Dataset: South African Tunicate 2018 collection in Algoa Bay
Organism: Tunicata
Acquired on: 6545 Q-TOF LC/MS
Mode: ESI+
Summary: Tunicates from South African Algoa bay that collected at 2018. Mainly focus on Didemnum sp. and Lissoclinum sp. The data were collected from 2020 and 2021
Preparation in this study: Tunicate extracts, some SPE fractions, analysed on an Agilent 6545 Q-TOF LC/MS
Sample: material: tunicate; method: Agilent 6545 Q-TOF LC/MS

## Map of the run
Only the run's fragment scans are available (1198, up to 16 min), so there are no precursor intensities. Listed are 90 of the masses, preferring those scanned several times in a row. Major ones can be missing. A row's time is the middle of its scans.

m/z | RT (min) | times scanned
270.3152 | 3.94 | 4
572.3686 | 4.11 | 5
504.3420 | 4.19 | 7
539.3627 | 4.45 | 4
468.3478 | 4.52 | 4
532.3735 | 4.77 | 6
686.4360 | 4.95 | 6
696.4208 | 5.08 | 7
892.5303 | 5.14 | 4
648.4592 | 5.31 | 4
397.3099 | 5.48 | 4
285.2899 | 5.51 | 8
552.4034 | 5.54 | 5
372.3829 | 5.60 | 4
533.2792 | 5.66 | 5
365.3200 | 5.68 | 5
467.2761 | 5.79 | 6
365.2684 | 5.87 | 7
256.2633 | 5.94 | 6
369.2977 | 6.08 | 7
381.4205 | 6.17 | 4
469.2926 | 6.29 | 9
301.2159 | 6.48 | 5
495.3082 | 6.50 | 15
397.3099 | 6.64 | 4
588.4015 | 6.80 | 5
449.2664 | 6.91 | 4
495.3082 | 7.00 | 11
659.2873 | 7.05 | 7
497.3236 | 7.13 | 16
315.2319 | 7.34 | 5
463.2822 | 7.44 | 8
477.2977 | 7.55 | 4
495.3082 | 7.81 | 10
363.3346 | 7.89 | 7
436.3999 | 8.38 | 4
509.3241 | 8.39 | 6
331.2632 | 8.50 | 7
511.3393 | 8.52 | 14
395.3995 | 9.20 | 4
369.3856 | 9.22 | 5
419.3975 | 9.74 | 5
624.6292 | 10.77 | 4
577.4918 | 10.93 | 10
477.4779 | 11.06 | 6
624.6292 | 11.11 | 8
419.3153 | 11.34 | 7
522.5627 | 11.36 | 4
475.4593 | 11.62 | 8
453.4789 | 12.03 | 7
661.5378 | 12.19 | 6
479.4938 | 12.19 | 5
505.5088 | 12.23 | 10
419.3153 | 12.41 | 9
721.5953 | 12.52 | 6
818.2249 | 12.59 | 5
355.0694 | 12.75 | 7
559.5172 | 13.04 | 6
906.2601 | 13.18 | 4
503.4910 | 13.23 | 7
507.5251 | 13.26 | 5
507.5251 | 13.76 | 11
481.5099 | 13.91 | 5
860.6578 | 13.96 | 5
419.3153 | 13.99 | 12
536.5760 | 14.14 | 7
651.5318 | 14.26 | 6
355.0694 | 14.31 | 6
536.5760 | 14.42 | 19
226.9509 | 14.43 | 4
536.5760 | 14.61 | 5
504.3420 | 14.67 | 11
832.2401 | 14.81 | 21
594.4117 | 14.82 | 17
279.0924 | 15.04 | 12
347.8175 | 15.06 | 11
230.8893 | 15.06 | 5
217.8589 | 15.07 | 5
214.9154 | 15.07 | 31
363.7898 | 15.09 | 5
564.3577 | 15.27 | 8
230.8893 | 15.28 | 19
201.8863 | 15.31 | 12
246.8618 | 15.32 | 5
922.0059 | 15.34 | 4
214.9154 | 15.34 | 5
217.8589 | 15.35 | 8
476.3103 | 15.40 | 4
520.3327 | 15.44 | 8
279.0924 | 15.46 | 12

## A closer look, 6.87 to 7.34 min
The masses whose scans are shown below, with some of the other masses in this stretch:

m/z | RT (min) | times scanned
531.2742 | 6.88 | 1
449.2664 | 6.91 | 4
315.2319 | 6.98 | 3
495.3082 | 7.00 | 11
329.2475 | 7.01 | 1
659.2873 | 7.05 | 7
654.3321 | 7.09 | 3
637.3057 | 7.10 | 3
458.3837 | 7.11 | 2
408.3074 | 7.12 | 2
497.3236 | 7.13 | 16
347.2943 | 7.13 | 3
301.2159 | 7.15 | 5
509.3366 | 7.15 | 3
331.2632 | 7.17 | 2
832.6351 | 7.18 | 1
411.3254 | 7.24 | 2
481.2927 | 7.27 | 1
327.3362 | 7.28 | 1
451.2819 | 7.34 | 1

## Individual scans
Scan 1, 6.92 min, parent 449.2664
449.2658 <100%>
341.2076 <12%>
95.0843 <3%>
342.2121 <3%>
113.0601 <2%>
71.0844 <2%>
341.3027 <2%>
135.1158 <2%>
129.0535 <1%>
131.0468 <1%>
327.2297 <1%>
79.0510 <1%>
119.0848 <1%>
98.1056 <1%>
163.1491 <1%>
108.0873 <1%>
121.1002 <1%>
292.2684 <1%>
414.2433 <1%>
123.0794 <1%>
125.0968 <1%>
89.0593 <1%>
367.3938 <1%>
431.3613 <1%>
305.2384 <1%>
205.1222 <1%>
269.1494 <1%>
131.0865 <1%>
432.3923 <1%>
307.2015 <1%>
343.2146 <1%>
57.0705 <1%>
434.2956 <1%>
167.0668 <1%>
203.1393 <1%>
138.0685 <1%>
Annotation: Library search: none. No formula scored well. By mass alone: 135.1158 C10H15+, 121.1002 C9H13+, 119.0848 C9H11+, 95.0843 C7H11+, 89.0593 C4H9O2+, 71.0844 C5H11+.

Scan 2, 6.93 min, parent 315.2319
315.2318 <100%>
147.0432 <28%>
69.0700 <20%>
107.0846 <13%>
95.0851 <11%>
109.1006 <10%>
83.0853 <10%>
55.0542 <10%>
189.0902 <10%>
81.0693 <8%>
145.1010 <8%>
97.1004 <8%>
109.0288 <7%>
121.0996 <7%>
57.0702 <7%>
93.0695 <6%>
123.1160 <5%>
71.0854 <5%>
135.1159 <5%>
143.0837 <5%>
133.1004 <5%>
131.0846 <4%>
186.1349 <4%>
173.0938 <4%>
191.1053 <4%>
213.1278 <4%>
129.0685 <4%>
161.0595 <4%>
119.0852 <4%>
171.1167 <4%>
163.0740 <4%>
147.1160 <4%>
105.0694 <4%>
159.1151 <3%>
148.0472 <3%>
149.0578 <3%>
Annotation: The ion is C21H31O2+. Confidence 1.00.
Peaks:
315.2318 C21H31O2+ precursor
191.1053 C12H15O2+ (loss of C9H16)
189.0902 C12H13O2+ (loss of C9H18)
171.1167 C13H15+ (loss of C8H16O2)
163.0740 C10H11O2+ (loss of C11H20)
161.0595 C10H9O2+ (loss of C11H22)
159.1151 C12H15+ (loss of C9H16O2)
147.1160 C11H15+ (loss of C10H16O2)
147.0432 C9H7O2+ (loss of C12H24)
145.1010 C11H13+ (loss of C10H18O2)
135.1159 C10H15+ (loss of C11H16O2)
133.1004 C10H13+ (loss of C11H18O2)
131.0846 C10H11+ (loss of C11H20O2)
129.0685 C10H9+ (loss of C11H22O2)
123.1160 C9H15+ (loss of C12H16O2)
121.0996 C9H13+ (loss of C12H18O2)
119.0852 C9H11+ (loss of C12H20O2)
109.1006 C8H13+
109.0288 C6H5O2+
107.0846 C8H11+
105.0694 C8H9+
97.1004 C7H13+
95.0851 C7H11+
93.0695 C7H9+
83.0853 C6H11+
81.0693 C6H9+
71.0854 C5H11+
69.0700 C5H9+
57.0702 C4H9+
55.0542 C4H7+

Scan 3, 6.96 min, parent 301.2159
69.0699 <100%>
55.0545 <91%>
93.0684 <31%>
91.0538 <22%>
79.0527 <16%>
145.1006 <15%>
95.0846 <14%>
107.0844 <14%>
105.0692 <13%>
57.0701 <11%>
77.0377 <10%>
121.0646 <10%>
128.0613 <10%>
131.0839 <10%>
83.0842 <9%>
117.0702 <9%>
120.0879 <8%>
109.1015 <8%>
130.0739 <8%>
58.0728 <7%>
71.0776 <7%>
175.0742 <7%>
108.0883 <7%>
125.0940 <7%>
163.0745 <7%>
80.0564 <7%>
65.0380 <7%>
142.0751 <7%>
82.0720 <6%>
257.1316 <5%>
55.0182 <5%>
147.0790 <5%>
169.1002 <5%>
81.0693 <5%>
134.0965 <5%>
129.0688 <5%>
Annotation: The ion is C20H29O2+. Confidence 0.98.
Peaks:
175.0742 C11H11O2+ (loss of C9H18)
169.1002 C13H13+ (loss of C7H16O2)
163.0745 C10H11O2+ (loss of C10H18)
147.0790 C10H11O+ (loss of C10H18O)
145.1006 C11H13+ (loss of C9H16O2)
131.0839 C10H11+ (loss of C10H18O2)
129.0688 C10H9+ (loss of C10H20O2)
128.0613 C10H8+•
121.0646 C8H9O+ (loss of C12H20O)
117.0702 C9H9+ (loss of C11H20O2)
109.1015 C8H13+ (loss of C12H16O2)
107.0844 C8H11+ (loss of C12H18O2)
105.0692 C8H9+ (loss of C12H20O2)
95.0846 C7H11+
93.0684 C7H9+
91.0538 C7H7+
83.0842 C6H11+
81.0693 C6H9+
77.0377 C6H5+
69.0699 C5H9+
65.0380 C5H5+
57.0701 C4H9+
55.0545 C4H7+
55.0182 C3H3O+

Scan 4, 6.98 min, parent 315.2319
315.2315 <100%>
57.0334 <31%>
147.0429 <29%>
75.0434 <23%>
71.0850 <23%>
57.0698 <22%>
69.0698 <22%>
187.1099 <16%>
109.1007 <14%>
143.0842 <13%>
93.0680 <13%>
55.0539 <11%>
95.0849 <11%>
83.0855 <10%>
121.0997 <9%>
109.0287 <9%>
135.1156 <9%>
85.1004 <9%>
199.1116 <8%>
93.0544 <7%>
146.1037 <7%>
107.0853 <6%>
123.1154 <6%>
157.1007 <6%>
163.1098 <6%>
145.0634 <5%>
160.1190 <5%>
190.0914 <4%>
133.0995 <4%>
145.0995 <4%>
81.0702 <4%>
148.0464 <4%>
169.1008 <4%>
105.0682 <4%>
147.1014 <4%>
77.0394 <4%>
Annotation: The ion is C21H31O2+. Confidence 0.94.
Peaks:
315.2315 C21H31O2+ precursor
199.1116 C14H15O+ (loss of C7H16O)
187.1099 C13H15O+ (loss of C8H16O)
169.1008 C13H13+ (loss of C8H18O2)
157.1007 C12H13+ (loss of C9H18O2)
147.0429 C9H7O2+ (loss of C12H24)
145.0995 C11H13+ (loss of C10H18O2)
145.0634 C10H9O+ (loss of C11H22O)
143.0842 C11H11+ (loss of C10H20O2)
135.1156 C10H15+ (loss of C11H16O2)
133.0995 C10H13+ (loss of C11H18O2)
123.1154 C9H15+ (loss of C12H16O2)
121.0997 C9H13+ (loss of C12H18O2)
109.1007 C8H13+
109.0287 C6H5O2+
107.0853 C8H11+
95.0849 C7H11+
85.1004 C6H13+
83.0855 C6H11+
81.0702 C6H9+
75.0434 C3H7O2+
71.0850 C5H11+
69.0698 C5H9+
57.0698 C4H9+
57.0334 C3H5O+
55.0539 C4H7+

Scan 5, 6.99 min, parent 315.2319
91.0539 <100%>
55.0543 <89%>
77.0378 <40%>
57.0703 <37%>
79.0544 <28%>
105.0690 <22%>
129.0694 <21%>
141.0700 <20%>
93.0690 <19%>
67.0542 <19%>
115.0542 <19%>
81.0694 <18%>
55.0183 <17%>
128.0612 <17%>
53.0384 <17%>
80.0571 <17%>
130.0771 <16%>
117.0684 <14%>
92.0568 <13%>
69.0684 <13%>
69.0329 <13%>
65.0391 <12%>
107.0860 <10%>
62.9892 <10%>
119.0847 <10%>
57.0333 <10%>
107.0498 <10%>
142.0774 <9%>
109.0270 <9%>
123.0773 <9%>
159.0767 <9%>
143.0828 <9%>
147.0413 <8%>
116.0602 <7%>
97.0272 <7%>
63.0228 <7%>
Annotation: Likely formula C21H30O2 ([M+H]+, ion C21H31O2+). Confidence 0.83.
Peaks:
141.0700 C11H9+ (loss of C10H22O2)
130.0771 C10H10+•
129.0694 C10H9+ (loss of C11H22O2)
128.0612 C10H8+•
119.0847 C9H11+ (loss of C12H20O2)
117.0684 C9H9+ (loss of C12H22O2)
115.0542 C9H7+
109.0270 C6H5O2+
105.0690 C8H9+
97.0272 C5H5O2+
93.0690 C7H9+
91.0539 C7H7+
81.0694 C6H9+
79.0544 C6H7+
77.0378 C6H5+
69.0329 C4H5O+
67.0542 C5H7+
65.0391 C5H5+
63.0228 C5H3+
57.0703 C4H9+
57.0333 C3H5O+
55.0543 C4H7+
55.0183 C3H3O+
53.0384 C4H5+

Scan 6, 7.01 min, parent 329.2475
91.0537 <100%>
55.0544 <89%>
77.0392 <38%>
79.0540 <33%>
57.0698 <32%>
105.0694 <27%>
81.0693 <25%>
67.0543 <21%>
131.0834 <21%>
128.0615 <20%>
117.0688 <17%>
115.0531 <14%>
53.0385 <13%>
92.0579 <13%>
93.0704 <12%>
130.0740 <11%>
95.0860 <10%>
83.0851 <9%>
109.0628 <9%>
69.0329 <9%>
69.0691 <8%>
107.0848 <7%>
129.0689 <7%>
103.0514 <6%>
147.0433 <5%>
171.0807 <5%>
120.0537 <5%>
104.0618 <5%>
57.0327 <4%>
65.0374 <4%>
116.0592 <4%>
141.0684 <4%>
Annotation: The ion is C22H33O2+. Confidence 1.00.
Peaks:
147.0433 C9H7O2+ (loss of C13H26)
141.0684 C11H9+ (loss of C11H24O2)
129.0689 C10H9+
128.0615 C10H8+•
117.0688 C9H9+
115.0531 C9H7+
107.0848 C8H11+
105.0694 C8H9+
95.0860 C7H11+
91.0537 C7H7+
83.0851 C6H11+
81.0693 C6H9+
79.0540 C6H7+
69.0691 C5H9+
69.0329 C4H5O+
67.0543 C5H7+
65.0374 C5H5+
57.0698 C4H9+
57.0327 C3H5O+
55.0544 C4H7+
53.0385 C4H5+

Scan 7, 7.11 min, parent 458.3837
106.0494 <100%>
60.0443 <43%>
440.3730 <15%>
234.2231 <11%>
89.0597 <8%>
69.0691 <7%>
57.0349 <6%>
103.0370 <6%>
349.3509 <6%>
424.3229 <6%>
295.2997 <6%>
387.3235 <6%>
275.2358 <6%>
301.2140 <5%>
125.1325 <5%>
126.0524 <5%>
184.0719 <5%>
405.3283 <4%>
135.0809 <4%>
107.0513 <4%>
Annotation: Ion formula probably C26H52NO5+. Confidence 0.61.
Peaks:
440.3730 C26H50NO4+ (loss of H2O)
387.3235 C26H43O2+
295.2997 C20H39O+ (loss of C6H13NO4)
125.1325 C9H17+
106.0494 C3H8NO3+
69.0691 C5H9+
60.0443 C2H6NO+

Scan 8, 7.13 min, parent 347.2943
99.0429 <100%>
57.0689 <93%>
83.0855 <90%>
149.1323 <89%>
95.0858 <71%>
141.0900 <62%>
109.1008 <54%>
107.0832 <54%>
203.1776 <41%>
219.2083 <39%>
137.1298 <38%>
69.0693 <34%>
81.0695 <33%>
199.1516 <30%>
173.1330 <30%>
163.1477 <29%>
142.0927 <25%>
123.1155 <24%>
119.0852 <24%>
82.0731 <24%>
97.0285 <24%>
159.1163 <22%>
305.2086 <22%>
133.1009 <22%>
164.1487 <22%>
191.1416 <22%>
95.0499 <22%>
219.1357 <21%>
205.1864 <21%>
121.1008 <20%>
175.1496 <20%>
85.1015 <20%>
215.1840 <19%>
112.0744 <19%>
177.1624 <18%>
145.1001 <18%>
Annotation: Ion formula probably C23H39O2+. Confidence 0.89.
Peaks:
219.1357 C14H19O2+ (loss of C9H20)
203.1776 C15H23+ (loss of C8H16O2)
191.1416 C13H19O+ (loss of C10H20O)
177.1624 C13H21+ (loss of C10H18O2)
163.1477 C12H19+ (loss of C11H20O2)
159.1163 C12H15+ (loss of C11H24O2)
149.1323 C11H17+ (loss of C12H22O2)
145.1001 C11H13+
141.0900 C8H13O2+
133.1009 C10H13+
123.1155 C9H15+
121.1008 C9H13+
119.0852 C9H11+
109.1008 C8H13+
99.0429 C5H7O2+
97.0285 C5H5O2+
95.0858 C7H11+
85.1015 C6H13+
83.0855 C6H11+
81.0695 C6H9+
69.0693 C5H9+
57.0689 C4H9+

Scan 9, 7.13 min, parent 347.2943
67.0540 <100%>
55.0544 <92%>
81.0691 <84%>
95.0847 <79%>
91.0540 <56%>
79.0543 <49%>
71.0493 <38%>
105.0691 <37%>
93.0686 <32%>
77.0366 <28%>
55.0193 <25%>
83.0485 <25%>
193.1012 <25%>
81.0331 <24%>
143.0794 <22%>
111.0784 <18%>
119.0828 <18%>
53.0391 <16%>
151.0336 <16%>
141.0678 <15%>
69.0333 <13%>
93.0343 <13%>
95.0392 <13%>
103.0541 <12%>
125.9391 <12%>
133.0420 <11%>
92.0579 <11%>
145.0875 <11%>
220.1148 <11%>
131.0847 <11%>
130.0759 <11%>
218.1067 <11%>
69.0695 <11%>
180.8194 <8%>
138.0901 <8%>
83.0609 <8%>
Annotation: The ion is C23H39O2+. Confidence 0.91.
Peaks:
131.0847 C10H11+
105.0691 C8H9+
103.0541 C8H7+
95.0847 C7H11+
93.0686 C7H9+
91.0540 C7H7+
83.0485 C5H7O+
81.0691 C6H9+
81.0331 C5H5O+
79.0543 C6H7+
71.0493 C4H7O+
69.0695 C5H9+
69.0333 C4H5O+
67.0540 C5H7+
55.0544 C4H7+
53.0391 C4H5+

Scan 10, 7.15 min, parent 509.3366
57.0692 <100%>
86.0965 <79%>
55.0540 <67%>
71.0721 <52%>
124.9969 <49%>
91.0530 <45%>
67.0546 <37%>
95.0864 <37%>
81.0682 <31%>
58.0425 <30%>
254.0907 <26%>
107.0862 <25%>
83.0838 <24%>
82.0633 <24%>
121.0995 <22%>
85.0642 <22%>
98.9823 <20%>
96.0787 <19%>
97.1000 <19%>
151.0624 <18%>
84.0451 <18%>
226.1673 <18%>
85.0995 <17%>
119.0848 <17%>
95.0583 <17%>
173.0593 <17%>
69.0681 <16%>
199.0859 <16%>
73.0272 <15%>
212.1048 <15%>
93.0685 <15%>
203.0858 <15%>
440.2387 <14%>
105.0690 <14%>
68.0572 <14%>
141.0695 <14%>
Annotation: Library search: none. No formula scored well. By mass alone: 141.0695 C11H9+, 119.0848 C9H11+, 105.0690 C8H9+, 97.1000 C7H13+, 93.0685 C7H9+, 91.0530 C7H7+, 86.0965 C5H12N+, 73.0272 C3H5O2+, 67.0546 C5H7+, 57.0692 C4H9+, 55.0540 C4H7+. Often a marker: 91.0530 (benzyl or tropylium), 86.0965 (leucine or isoleucine immonium); isomers are possible.

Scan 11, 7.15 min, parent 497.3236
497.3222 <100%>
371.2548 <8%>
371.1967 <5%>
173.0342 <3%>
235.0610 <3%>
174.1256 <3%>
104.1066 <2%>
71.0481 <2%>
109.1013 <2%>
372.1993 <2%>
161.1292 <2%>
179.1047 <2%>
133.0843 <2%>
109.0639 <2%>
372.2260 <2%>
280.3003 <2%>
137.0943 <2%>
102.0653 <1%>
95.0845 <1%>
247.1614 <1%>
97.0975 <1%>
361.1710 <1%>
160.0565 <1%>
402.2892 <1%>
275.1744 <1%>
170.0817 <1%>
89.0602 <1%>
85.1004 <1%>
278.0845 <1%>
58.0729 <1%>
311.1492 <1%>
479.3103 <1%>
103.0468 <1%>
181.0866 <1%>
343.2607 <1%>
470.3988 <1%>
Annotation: Ion formula probably C29H46NaO5+. A better scan would help confirm this.

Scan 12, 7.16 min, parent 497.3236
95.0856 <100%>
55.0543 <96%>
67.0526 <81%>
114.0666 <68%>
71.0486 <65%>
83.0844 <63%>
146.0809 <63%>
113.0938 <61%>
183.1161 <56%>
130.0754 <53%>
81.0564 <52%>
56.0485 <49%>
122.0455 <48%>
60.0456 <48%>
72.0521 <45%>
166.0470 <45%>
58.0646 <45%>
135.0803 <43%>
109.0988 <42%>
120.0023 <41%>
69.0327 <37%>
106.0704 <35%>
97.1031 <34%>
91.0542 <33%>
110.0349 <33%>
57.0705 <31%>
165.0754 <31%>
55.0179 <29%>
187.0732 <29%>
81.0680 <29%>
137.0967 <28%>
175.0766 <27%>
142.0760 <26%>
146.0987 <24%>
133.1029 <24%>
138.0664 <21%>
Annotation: Ion formula probably C29H46NaO5+. A better scan would help confirm this.

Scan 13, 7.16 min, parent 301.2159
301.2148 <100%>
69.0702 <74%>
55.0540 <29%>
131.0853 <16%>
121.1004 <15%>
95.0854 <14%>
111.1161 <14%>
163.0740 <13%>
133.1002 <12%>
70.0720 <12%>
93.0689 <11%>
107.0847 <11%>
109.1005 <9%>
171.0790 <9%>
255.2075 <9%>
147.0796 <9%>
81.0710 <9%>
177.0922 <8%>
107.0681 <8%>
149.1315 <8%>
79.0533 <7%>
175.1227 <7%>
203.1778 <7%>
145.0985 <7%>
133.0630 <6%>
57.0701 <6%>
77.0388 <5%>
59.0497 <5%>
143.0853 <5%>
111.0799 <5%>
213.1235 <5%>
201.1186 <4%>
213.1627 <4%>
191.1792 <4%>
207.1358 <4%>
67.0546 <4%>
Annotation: Likely formula C20H28O2 ([M+H]+, ion C20H29O2+). Confidence 0.85.
Peaks:
301.2148 C20H29O2+ precursor
213.1627 C16H21+ (loss of C4H8O2)
207.1358 C13H19O2+ (loss of C7H10)
203.1778 C15H23+ (loss of C5H6O2)
191.1792 C14H23+ (loss of C6H6O2)
171.0790 C12H11O+ (loss of C8H18O)
163.0740 C10H11O2+ (loss of C10H18)
149.1315 C11H17+ (loss of C9H12O2)
147.0796 C10H11O+ (loss of C10H18O)
143.0853 C11H11+ (loss of C9H18O2)
133.1002 C10H13+ (loss of C10H16O2)
131.0853 C10H11+ (loss of C10H18O2)
121.1004 C9H13+ (loss of C11H16O2)
111.1161 C8H15+ (loss of C12H14O2)
111.0799 C7H11O+ (loss of C13H18O)
109.1005 C8H13+ (loss of C12H16O2)
107.0847 C8H11+ (loss of C12H18O2)
95.0854 C7H11+
93.0689 C7H9+
79.0533 C6H7+
77.0388 C6H5+
69.0702 C5H9+
67.0546 C5H7+
59.0497 C3H7O+
57.0701 C4H9+
55.0540 C4H7+
Chance of each structure for C20H28O2 [M+H]+:
CC(C=CC1CC1C=CC1=C(C)CCCC1(C)C)=CC(=O)O, p=0.09
COC(=O)c1cc2c(cc1C)C1(C)CCCC(C)(C)C1CC2, p=0.08
CCc1c(C(=O)O)ccc2c1CCC1C(C)(C)CCCC21C, p=0.06
Sugiol, CC(C)c1cc2c(cc1O)C1(C)CCCC(C)(C)C1CC2=O, p=0.05
other, p=0.72

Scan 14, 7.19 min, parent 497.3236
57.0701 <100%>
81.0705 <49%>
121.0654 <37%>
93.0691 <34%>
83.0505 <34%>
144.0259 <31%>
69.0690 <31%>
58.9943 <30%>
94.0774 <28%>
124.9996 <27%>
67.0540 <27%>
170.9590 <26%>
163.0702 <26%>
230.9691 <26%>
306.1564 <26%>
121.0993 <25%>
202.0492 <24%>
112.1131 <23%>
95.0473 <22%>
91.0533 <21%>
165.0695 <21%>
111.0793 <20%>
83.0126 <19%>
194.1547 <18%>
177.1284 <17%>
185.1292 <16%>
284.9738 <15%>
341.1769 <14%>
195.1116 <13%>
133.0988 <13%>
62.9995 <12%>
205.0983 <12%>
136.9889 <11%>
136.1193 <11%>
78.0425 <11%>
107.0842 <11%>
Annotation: Ion formula probably C29H46NaO5+. A better scan would help confirm this.

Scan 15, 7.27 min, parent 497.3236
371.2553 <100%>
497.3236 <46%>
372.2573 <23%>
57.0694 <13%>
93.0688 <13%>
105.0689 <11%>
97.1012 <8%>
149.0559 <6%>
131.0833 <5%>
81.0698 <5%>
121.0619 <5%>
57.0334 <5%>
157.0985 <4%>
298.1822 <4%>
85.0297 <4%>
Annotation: Ion formula probably C29H46NaO5+. Confidence 0.59.
Peaks:
497.3236 C29H46NaO5+ precursor
149.0559 C7H10NaO2+
121.0619 C6H10NaO+
105.0689 C8H9+
97.1012 C7H13+
93.0688 C7H9+
81.0698 C6H9+
57.0694 C4H9+
57.0334 C3H5O+

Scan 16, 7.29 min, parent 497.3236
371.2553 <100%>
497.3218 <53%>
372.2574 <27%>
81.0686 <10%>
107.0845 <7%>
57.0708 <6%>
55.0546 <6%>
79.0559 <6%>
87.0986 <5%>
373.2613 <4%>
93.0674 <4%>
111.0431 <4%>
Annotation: Ion formula probably C29H46NaO5+. Confidence 0.82.
Peaks:
497.3218 C29H46NaO5+ precursor
111.0431 C6H7O2+
107.0845 C8H11+
81.0686 C6H9+
55.0546 C4H7+

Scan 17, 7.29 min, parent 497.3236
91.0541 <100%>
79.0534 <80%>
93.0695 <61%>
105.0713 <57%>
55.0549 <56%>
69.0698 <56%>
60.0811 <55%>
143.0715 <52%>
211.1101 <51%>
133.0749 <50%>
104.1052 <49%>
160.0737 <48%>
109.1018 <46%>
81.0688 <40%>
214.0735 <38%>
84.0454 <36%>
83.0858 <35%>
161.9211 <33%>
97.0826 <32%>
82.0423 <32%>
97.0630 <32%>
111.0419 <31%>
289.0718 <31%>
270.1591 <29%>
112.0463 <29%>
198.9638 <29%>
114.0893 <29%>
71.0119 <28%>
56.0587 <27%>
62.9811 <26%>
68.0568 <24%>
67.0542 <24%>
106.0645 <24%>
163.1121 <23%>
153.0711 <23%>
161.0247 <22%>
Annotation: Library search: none. No formula scored well. By mass alone: 133.0749 C8H9N2+, 106.0645 C7H8N+, 93.0695 C7H9+, 91.0541 C7H7+, 83.0858 C6H11+, 81.0688 C6H9+, 79.0534 C6H7+, 71.0119 C3H3O2+, 69.0698 C5H9+, 67.0542 C5H7+, 60.0811 C3H10N+. Often a marker: 91.0541 (benzyl or tropylium); isomers are possible.

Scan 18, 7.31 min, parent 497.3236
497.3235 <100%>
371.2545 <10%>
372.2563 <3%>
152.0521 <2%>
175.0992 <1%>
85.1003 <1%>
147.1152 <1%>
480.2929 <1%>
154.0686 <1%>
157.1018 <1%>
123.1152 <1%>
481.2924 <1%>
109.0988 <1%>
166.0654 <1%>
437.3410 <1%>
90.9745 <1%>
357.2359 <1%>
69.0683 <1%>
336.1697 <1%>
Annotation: Likely formula C29H46O5 ([M+Na]+, ion C29H46NaO5+). A better scan would help confirm this. Confidence 0.70.
Peaks:
497.3235 C29H46NaO5+ precursor
481.2924 C28H42NaO5+ (loss of CH4)
147.1152 C11H15+
123.1152 C9H15+
85.1003 C6H13+

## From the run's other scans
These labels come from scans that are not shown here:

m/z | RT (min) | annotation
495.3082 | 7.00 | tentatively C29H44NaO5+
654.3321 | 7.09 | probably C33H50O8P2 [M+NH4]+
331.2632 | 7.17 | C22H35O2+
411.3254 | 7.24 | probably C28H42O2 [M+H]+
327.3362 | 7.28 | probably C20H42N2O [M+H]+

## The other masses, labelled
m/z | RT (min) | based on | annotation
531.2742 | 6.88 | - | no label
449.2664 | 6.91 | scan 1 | no label
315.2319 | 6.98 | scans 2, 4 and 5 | probably C21H30O2 [M+H]+
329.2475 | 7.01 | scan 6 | C22H33O2+
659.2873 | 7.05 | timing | probably [M+Na]+ of the molecule that gives 654.3321 (C33H50O8P2)
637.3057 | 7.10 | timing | probably [M+H]+ of the molecule that gives 654.3321 (C33H50O8P2)
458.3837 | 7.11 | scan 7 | tentatively C26H52NO5+
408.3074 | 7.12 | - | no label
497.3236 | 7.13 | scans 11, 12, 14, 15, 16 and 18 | probably C29H46O5 [M+Na]+
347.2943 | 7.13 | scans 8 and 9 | tentatively C23H39O2+
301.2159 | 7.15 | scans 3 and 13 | probably C20H28O2 [M+H]+
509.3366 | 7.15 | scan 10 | no label
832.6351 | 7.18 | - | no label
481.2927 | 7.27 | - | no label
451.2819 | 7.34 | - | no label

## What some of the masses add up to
- At 7.09 min, 3 masses probably come from one molecule, C33H50O8P2: 654.3321 [M+NH4]+, 637.3057 [M+H]+ and 659.2873 [M+Na]+.